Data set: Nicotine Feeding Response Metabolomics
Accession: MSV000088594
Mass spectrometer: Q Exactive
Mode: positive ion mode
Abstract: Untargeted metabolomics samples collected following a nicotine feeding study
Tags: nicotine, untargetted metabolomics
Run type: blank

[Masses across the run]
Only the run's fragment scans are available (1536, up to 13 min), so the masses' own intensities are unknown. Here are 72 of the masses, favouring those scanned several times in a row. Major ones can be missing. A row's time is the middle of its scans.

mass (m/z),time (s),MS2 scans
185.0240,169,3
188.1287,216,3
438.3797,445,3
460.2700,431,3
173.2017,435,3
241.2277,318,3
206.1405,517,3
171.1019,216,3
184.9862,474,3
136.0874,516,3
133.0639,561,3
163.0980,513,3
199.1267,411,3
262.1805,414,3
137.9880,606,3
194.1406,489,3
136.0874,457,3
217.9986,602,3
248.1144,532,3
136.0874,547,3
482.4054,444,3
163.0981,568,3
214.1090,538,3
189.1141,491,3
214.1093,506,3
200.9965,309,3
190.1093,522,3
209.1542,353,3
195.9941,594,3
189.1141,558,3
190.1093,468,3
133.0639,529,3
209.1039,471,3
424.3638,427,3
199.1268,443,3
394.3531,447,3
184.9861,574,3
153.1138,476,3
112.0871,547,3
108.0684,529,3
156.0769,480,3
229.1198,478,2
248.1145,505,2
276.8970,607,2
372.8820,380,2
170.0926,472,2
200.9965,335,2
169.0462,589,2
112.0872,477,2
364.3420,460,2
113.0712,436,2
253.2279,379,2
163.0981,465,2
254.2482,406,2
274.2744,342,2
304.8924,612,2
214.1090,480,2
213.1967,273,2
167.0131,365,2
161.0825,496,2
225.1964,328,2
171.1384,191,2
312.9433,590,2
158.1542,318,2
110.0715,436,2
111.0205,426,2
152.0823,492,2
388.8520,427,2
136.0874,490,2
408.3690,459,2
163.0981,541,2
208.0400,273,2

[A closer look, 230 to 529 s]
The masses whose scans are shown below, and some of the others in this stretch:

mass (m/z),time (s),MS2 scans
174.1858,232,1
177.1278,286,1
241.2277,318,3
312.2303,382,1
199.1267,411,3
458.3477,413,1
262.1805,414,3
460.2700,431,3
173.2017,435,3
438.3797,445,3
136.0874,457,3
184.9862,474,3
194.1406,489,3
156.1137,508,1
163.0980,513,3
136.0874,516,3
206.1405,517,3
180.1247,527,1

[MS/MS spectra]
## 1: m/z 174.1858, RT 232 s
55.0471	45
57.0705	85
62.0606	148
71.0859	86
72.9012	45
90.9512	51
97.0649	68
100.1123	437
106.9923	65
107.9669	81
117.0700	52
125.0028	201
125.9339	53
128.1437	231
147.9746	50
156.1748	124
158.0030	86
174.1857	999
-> C10H24NO+; most likely C10H23NO as [M+H]+. No structure assigned. (p = 0.96). Class: Organonitrogen compounds.
Peak assignments: m/z 174.1857 C10H24NO+ precursor | m/z 156.1748 C10H22N+ (H2O lost) | m/z 128.1437 C8H18N+ (C2H6O lost) | m/z 100.1123 C6H14N+ (C4H10O lost) | m/z 71.0859 C5H11+ (C5H13NO lost) | m/z 62.0606 C2H8NO+ (C8H16 lost) | m/z 57.0705 C4H9+ (C6H15NO lost)
Chance of each structure for C10H23NO [M+H]+: 2-(dibutylamino)ethanol, CCCCN(CCO)CCCC (38%) | something else (62%)

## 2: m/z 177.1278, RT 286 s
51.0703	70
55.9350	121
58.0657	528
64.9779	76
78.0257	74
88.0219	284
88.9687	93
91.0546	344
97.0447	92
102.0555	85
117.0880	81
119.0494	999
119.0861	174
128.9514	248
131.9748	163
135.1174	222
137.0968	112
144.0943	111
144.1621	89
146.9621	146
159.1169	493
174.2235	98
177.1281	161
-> Ion formula C12H17O+; adduct and structure open. (p = 0.98).
Peak assignments: m/z 177.1281 C12H17O+ precursor | m/z 159.1169 C12H15+ (H2O lost) | m/z 144.0943 C11H12+• | m/z 137.0968 C9H13O+ (C3H4 lost) | m/z 135.1174 C10H15+ (C2H2O lost) | m/z 119.0861 C9H11+ (C3H6O lost) | m/z 119.0494 C8H7O+ (C4H10 lost) | m/z 91.0546 C7H7+ (C5H10O lost)

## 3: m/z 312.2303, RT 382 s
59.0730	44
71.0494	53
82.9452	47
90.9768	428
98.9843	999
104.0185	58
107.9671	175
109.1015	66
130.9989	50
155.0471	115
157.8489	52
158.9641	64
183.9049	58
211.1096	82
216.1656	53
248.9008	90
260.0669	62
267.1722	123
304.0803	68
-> Ion formula C16H35KNO2+; adduct and structure open. Another ion of the same compound would help confirm this. (p = 0.97).
Peak assignments: m/z 267.1722 C14H28KO2+ (C2H7N lost) | m/z 211.1096 C10H20KO2+ (C6H15N lost) | m/z 155.0471 C6H12KO2+ (C10H23N lost) | m/z 109.1015 C8H13+ | m/z 98.9843 C2H4KO2+ | m/z 71.0494 C4H7O+

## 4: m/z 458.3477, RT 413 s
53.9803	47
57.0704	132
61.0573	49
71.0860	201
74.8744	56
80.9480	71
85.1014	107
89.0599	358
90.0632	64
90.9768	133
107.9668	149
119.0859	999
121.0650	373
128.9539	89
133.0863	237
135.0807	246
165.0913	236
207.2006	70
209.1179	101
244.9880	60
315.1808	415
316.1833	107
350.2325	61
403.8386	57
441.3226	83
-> C25H48NO6+; most likely C25H44O6 as [M+NH4]+. No structure assigned. (p = 0.91).
Peak assignments: m/z 441.3226 C25H45O6+ (NH3 lost) | m/z 315.1808 C16H27O6+ (C9H21N lost) | m/z 209.1179 C12H17O3+ | m/z 165.0913 C10H13O2+ | m/z 135.0807 C9H11O+ | m/z 121.0650 C8H9O+ | m/z 119.0859 C9H11+ | m/z 85.1014 C6H13+ | m/z 71.0860 C5H11+ | m/z 57.0704 C4H9+
Chance of each structure for C25H44O6 [M+NH4]+: CCCCCCC(C)(C)c1ccc(OCCOCCOCCOCCOCCO)cc1 (18%) | CCCCCCCCCc1ccc(OCCOCCOCCOCCOCCO)cc1 (12%) | something else (70%)

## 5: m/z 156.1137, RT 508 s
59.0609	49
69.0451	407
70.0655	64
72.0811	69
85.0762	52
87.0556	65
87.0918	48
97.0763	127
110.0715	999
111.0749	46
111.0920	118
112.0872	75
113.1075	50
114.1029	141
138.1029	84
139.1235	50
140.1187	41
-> C7H14N3O+; most likely C7H13N3O as [M+H]+. No structure assigned. (p = 0.85).
Peak assignments: m/z 138.1029 C7H12N3+ (H2O lost) | m/z 114.1029 C5H12N3+ (C2H2O lost) | m/z 113.1075 C6H13N2+ (HNCO lost) | m/z 112.0872 C5H10N3+ (C2H4O lost) | m/z 111.0920 C6H11N2+ (CH3NO lost) | m/z 110.0715 C5H8N3+ (C2H6O lost) | m/z 97.0763 C5H9N2+ (C2H5NO lost) | m/z 87.0918 C4H11N2+ (C3H3NO lost) | m/z 87.0556 C3H7N2O+ (C4H7N lost) | m/z 85.0762 C4H9N2+ (C3H5NO lost) | m/z 72.0811 C4H10N+ (C3H4N2O lost) | m/z 70.0655 C4H8N+ (C3H6N2O lost) | m/z 69.0451 C3H5N2+ (C4H9NO lost) | m/z 59.0609 C2H7N2+ (C5H7NO lost)

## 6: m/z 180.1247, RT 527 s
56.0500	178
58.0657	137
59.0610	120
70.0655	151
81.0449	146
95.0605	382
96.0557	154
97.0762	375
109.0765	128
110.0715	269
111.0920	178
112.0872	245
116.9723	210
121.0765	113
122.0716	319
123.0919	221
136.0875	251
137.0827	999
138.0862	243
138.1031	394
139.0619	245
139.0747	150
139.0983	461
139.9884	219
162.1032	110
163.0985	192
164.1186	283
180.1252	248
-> Best ion formula, uncertain: C8H14N5+. (p = 0.58).
Peak assignments: m/z 180.1252 C8H14N5+ precursor | m/z 163.0985 C8H11N4+ (NH3 lost) | m/z 139.0983 C6H11N4+ (C2H3N lost) | m/z 138.1031 C7H12N3+ (CH2N2 lost) | m/z 137.0827 C6H9N4+ (C2H5N lost) | m/z 136.0875 C7H10N3+ (CH4N2 lost) | m/z 123.0919 C7H11N2+ (CH3N3 lost) | m/z 122.0716 C6H8N3+ (C2H6N2 lost) | m/z 121.0765 C7H9N2+ (CH5N3 lost) | m/z 112.0872 C5H10N3+ (C3H4N2 lost) | m/z 111.0920 C6H11N2+ (C2H3N3 lost) | m/z 110.0715 C5H8N3+ (C3H6N2 lost) | m/z 109.0765 C6H9N2+ (C2H5N3 lost) | m/z 97.0762 C5H9N2+ (C3H5N3 lost) | m/z 96.0557 C4H6N3+ (C4H8N2 lost) | m/z 95.0605 C5H7N2+ (C3H7N3 lost) | m/z 81.0449 C4H5N2+ (C4H9N3 lost) | m/z 70.0655 C4H8N+ (C4H6N4 lost) | m/z 59.0610 C2H7N2+ (C6H7N3 lost) | m/z 58.0657 C3H8N+ (C5H6N4 lost) | m/z 56.0500 C3H6N+ (C5H8N4 lost)

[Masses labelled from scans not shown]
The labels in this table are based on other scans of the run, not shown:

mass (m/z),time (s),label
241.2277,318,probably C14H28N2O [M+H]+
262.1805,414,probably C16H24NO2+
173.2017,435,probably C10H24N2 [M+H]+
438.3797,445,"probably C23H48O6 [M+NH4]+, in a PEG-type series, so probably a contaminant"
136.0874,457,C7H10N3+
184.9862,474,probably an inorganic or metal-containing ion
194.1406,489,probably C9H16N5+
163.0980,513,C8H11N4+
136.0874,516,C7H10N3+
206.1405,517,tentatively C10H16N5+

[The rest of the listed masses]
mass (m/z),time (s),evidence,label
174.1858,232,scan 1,probably C10H23NO [M+H]+
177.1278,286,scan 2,C12H17O+
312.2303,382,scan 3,probably C16H35KNO2+
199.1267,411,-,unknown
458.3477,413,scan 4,probably C25H44O6 [M+NH4]+
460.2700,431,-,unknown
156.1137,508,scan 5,probably C7H13N3O [M+H]+
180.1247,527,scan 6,tentatively C8H14N5+